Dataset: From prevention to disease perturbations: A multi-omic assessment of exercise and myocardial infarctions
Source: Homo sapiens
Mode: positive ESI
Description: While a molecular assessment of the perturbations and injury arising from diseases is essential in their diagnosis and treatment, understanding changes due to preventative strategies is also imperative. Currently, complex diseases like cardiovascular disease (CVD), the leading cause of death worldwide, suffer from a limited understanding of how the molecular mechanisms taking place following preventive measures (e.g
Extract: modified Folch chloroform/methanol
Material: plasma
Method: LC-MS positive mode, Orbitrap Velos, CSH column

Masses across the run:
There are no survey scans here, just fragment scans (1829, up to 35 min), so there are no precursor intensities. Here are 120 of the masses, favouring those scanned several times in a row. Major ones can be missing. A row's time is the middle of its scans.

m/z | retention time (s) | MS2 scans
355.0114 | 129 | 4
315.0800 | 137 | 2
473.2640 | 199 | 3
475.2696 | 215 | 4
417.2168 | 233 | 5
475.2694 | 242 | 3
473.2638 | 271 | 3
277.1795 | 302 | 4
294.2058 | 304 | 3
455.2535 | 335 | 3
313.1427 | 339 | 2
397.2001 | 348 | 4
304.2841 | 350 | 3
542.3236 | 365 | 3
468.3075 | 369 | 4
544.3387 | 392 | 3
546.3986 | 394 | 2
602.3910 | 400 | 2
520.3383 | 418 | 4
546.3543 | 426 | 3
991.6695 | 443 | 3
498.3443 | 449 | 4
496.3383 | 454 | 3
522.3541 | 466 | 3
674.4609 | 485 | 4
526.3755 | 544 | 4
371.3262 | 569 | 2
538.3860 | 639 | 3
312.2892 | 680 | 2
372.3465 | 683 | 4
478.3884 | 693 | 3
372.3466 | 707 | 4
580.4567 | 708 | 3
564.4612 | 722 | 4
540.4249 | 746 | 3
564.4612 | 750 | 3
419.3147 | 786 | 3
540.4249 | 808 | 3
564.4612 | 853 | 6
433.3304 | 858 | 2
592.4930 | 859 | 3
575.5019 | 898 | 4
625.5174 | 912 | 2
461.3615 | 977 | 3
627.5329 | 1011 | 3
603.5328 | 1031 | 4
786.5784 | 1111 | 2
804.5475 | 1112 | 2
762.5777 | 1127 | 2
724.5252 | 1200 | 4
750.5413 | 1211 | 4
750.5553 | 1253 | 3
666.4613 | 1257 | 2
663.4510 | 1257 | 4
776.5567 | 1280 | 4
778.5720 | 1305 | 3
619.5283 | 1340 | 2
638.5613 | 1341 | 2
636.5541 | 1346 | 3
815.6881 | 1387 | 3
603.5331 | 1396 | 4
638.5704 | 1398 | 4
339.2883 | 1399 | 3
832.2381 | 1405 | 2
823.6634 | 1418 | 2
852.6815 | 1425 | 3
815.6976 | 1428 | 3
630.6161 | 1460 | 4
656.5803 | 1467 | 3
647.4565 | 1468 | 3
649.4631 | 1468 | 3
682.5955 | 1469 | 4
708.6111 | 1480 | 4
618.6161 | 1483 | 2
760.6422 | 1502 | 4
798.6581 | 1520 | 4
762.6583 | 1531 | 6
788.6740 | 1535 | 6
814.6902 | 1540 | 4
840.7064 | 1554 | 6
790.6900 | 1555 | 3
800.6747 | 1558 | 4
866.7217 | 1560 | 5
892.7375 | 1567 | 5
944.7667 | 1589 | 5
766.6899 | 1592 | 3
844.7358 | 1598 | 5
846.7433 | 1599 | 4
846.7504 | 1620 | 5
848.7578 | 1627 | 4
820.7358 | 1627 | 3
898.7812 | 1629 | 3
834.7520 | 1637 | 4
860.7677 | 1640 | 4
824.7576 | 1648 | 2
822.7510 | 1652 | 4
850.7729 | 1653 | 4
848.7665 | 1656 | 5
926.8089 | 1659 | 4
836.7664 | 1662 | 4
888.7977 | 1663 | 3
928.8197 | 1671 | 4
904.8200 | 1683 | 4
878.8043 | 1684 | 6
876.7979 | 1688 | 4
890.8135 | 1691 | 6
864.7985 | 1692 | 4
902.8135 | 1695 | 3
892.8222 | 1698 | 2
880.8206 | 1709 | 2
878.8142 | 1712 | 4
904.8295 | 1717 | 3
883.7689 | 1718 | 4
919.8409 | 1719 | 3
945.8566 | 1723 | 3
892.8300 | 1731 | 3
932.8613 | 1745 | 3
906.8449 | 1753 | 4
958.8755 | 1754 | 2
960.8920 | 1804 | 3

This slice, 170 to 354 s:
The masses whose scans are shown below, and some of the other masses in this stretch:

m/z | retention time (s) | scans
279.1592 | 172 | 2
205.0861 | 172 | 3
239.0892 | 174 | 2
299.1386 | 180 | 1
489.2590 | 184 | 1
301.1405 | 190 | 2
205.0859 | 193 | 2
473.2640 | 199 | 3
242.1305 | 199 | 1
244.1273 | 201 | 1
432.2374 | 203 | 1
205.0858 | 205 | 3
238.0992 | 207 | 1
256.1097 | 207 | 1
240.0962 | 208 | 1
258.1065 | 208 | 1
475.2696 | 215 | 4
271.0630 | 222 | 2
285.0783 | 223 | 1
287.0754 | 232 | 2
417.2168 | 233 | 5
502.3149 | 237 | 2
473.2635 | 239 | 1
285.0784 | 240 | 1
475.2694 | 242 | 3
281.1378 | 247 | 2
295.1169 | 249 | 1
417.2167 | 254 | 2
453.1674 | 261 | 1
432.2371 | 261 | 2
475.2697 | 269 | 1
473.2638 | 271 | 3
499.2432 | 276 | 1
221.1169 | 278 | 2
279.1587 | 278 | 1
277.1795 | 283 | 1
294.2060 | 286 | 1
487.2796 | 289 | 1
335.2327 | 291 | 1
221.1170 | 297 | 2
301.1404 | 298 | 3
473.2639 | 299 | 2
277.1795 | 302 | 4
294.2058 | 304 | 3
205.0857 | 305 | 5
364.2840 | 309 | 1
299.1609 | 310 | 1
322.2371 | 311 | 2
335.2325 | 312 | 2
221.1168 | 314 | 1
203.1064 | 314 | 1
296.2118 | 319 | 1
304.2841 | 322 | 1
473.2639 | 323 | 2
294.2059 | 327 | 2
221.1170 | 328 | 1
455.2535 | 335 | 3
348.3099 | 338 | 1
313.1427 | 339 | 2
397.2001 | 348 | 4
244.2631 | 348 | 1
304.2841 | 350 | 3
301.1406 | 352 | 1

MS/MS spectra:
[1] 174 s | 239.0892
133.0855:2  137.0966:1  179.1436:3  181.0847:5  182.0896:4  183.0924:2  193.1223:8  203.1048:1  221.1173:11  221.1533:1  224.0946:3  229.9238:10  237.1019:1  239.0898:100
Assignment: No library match. No formula scored well. Fragments with one fitting formula: 137.0966 C9H13O+.

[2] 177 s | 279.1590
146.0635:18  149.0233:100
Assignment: Ion C16H23O4+, likely [M+H]+ of C16H22O4; structure open. Confidence 0.72. Class: Benzene and substituted derivatives.
Assigned peaks: 149.0233 = C8H5O3+
Possible structures for C16H22O4 [M+H]+ (probability): Dibutyl phthalate, CCCCOC(=O)c1ccccc1C(=O)OCCCC 0.27; Diisobutyl phthalate, CC(C)COC(=O)c1ccccc1C(=O)OCC(C)C 0.04; Octyl hydrogen phthalate, CCCCCCCCOC(=O)c1ccccc1C(=O)O 0.04; not listed 0.65

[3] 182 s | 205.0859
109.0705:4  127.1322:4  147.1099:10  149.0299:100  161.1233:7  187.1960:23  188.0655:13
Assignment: Best ion formula, uncertain: C12H13O3+. This scan alone may not settle the call. Much of the strong signal is not assigned to this ion.

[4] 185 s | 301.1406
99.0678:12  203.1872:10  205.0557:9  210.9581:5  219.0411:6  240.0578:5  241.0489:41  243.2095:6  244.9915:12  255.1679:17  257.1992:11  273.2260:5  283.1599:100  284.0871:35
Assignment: The ion is C16H22NaO4+. This ion alone may not settle the call.

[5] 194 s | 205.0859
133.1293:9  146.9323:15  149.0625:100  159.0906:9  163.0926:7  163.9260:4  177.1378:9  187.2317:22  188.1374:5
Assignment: Best ion formula, uncertain: C12H13O3+. This scan alone may not settle the call. Much of the strong signal is not assigned to this ion.

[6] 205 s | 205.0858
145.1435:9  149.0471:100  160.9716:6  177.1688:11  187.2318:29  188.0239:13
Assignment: Best ion formula, uncertain: C12H13O3+. This scan alone may not settle the call. Much of the strong signal is not assigned to this ion.

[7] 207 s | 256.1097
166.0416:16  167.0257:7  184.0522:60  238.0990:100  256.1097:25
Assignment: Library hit: Radafaxine; C13H18ClNO2; [M+H]+; CC1NC(C)(C)COC1(O)c1cccc(Cl)c1. The isomer hydroxybupropion (CC(NC(C)(C)CO)C(=O)c1cccc(Cl)c1) fits about as well. (Organoheterocyclic compounds / Oxazinanes).
Assigned peaks: 256.1097 = C13H19ClNO2+ (precursor); 238.0990 = C13H17ClNO+ loss of H2O; 184.0522 = C9H11ClNO+ loss of C4H8O; 167.0257 = C9H8ClO+ loss of C4H11NO; 166.0416 = C9H9ClN+ loss of C4H10O2

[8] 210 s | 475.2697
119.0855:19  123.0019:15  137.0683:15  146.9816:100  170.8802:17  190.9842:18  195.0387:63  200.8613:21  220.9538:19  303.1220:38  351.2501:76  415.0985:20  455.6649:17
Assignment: Best ion formula, uncertain: C28H35N4O3+. This scan alone may not settle the call.

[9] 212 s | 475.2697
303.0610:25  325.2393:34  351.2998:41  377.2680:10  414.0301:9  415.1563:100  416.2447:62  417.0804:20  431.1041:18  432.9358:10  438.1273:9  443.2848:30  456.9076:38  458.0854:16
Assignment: Best ion formula, uncertain: C28H35N4O3+. This scan alone may not settle the call.

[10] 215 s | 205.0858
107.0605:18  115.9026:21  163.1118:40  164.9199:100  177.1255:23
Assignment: Best ion formula, uncertain: C12H13O3+. This scan alone may not settle the call.

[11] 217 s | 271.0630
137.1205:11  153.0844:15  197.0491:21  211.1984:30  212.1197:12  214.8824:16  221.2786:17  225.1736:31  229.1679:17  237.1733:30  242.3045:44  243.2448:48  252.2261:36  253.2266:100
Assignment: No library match. No formula scored well.

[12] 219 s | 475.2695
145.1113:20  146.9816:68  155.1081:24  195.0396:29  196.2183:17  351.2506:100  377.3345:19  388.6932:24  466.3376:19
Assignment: Best ion formula, uncertain: C28H35N4O3+. This scan alone may not settle the call.

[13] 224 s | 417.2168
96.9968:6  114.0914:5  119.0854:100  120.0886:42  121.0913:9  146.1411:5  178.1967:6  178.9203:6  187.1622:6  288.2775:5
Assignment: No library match. Formula candidates: C26H29N2O3+ 0.25. Fragments with one fitting formula: 119.0854 C9H11+.

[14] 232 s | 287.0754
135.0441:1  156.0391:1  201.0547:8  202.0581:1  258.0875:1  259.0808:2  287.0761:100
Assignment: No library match. Formula candidates: C12H15O8+ 0.66. The first would be C12H14O8 as [M+H]+. Under C12H15O8+: assigned ions: 259.0808 C11H15O7+, 135.0441 C8H7O2+. Losses from the precursor: CO to 259.0808.

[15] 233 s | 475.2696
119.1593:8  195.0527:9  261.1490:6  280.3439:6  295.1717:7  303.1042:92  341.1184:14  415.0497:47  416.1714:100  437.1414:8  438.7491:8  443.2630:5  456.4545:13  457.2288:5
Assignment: Best ion formula, uncertain: C28H35N4O3+. This scan alone may not settle the call. Much of the strong signal is not assigned to this ion.

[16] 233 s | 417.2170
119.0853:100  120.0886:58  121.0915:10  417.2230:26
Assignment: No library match. Formula candidates: C26H29N2O3+ 0.32. Fragments with one fitting formula: 119.0853 C9H11+.

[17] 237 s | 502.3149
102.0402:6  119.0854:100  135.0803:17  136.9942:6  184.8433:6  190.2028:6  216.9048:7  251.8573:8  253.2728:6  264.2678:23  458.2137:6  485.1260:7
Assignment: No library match. No formula scored well. Fragments with one fitting formula: 135.0803 C9H11O+, 119.0854 C9H11+.

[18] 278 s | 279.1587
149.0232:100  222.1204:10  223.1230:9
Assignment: Ion C16H23O4+, likely [M+H]+ of C16H22O4; structure open. Confidence 0.97. Class: Benzene and substituted derivatives.
Assigned peaks: 149.0232 = C8H5O3+

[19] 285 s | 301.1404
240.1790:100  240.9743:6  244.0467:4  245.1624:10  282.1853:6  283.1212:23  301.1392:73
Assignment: Best ion formula, uncertain: C16H22NaO4+. This ion alone may not settle the call.

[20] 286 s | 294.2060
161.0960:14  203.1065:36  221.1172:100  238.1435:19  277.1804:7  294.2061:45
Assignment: The ion is C17H28NO3+. This scan alone may not settle the call. Confidence 0.96.
Assigned peaks: 294.2061 = C17H28NO3+ (precursor); 277.1804 = C17H25O3+ loss of NH3; 238.1435 = C13H20NO3+ loss of C4H8; 221.1172 = C13H17O3+ loss of C4H11N; 161.0960 = C11H13O+

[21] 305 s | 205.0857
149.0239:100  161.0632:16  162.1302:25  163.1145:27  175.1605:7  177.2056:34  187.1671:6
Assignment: Best ion formula, uncertain: C12H13O3+. This scan alone may not settle the call. Much of the strong signal is not assigned to this ion.

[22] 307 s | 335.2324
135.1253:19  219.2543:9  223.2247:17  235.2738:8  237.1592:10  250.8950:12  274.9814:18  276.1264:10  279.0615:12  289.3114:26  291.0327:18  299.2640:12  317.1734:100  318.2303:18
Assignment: Best ion formula, uncertain: C19H31N2O3+. This scan alone may not settle the call. Much of the strong signal is not assigned to this ion.

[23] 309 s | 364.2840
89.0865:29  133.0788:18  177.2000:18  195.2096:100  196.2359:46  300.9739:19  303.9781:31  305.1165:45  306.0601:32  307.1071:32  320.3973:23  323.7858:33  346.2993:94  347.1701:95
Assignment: Best ion formula, uncertain: C22H38NO3+. Much of the strong signal is not assigned to this ion.

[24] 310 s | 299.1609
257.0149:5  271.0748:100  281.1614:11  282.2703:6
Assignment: The ion is C17H24NaO3+. This ion alone may not settle the call. Much of the strong signal is not assigned to this ion.

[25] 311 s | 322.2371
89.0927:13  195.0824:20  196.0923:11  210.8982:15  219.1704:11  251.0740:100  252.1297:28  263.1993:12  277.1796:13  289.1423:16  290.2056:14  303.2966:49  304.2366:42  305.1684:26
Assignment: Best ion formula, uncertain: C19H32NO3+. Much of the strong signal is not assigned to this ion.

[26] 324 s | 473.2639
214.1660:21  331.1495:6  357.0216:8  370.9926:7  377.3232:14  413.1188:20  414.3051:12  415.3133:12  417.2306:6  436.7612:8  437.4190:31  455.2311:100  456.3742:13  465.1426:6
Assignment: Best ion formula, uncertain: C26H37N2O6+. This scan alone may not settle the call.

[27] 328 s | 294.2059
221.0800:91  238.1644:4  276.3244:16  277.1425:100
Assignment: Best ion formula, uncertain: C17H28NO3+. This scan alone may not settle the call. Much of the strong signal is not assigned to this ion.

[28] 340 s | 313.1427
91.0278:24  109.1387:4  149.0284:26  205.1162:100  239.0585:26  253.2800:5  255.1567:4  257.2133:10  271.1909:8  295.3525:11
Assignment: The ion is C19H21O4+. This scan alone may not settle the call. Much of the strong signal is not assigned to this ion.

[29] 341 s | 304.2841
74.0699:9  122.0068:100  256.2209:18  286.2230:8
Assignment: The ion is C17H38NO3+. This scan alone may not settle the call. Much of the strong signal is not assigned to this ion.

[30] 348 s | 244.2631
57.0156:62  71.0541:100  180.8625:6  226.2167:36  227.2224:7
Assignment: Best ion formula, uncertain: C15H34NO+. This scan alone may not settle the call. Much of the strong signal is not assigned to this ion.

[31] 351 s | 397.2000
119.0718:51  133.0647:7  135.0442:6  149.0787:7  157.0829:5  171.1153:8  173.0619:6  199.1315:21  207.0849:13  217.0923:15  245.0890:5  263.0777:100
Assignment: The ion is C24H29O5+. This scan alone may not settle the call. Much of the strong signal is not assigned to this ion.

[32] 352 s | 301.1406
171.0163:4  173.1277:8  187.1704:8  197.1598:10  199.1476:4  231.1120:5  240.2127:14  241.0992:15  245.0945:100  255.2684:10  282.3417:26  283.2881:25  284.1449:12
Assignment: Best ion formula, uncertain: C16H22NaO4+. This scan alone may not settle the call.

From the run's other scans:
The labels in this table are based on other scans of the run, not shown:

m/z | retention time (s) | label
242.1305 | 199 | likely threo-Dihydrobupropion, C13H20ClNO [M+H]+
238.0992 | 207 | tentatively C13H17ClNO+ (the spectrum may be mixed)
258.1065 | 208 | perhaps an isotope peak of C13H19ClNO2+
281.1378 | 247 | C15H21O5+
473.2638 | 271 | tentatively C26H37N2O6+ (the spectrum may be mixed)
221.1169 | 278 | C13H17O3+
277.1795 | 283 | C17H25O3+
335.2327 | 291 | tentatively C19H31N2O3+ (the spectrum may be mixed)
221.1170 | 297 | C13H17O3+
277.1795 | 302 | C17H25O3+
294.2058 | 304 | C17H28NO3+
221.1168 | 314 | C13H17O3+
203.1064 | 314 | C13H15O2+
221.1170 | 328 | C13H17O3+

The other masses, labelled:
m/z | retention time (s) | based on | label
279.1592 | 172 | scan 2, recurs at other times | probably C16H22O4 [M+H]+ (perhaps background, or a peak's tail)
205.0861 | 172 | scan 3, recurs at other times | tentatively C12H13O3+ (the spectrum may be mixed) (perhaps background, or a peak's tail)
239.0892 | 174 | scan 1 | no label
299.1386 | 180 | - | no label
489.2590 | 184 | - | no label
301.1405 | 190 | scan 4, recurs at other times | probably C16H22NaO4+ (perhaps background, or a peak's tail)
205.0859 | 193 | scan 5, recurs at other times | tentatively C12H13O3+ (the spectrum may be mixed) (perhaps background, or a peak's tail)
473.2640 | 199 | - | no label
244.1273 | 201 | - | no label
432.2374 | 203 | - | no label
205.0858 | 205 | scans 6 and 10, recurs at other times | tentatively C12H13O3+ (the spectrum may be mixed) (perhaps background, or a peak's tail)
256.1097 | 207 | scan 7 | putatively Radafaxine or an isomer, C13H18ClNO2 [M+H]+
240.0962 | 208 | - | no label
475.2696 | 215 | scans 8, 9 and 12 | tentatively C28H35N4O3+
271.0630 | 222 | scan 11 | no label
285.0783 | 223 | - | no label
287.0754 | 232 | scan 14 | no label
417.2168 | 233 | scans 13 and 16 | no label
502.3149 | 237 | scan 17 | no label
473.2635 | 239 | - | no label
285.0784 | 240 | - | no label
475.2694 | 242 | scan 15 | tentatively C28H35N4O3+ (the spectrum may be mixed)
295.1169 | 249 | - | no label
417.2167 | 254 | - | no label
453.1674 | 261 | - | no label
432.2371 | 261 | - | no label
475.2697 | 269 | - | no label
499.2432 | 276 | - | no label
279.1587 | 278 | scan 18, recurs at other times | probably C16H22O4 [M+H]+ (perhaps background, or a peak's tail)
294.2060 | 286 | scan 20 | probably C17H28NO3+
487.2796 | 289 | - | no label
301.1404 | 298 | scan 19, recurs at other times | tentatively C16H22NaO4+ (perhaps background, or a peak's tail)
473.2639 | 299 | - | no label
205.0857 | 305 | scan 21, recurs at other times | tentatively C12H13O3+ (the spectrum may be mixed) (perhaps background, or a peak's tail)
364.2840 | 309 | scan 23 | tentatively C22H38NO3+ (the spectrum may be mixed)
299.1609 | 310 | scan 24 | probably C17H24NaO3+ (the spectrum may be mixed)
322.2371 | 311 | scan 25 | tentatively C19H32NO3+ (the spectrum may be mixed)
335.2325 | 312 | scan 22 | tentatively C19H31N2O3+ (the spectrum may be mixed)
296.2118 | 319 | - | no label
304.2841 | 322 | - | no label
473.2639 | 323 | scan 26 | tentatively C26H37N2O6+
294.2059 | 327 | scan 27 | tentatively C17H28NO3+ (the spectrum may be mixed)
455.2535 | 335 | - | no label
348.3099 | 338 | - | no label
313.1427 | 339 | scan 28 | probably C19H21O4+ (the spectrum may be mixed)
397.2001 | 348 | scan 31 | probably C24H29O5+ (the spectrum may be mixed)
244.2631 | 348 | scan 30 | tentatively C15H34NO+ (the spectrum may be mixed)
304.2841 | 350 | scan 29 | probably C17H38NO3+ (the spectrum may be mixed)
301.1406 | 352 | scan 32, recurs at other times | tentatively C16H22NaO4+ (perhaps background, or a peak's tail)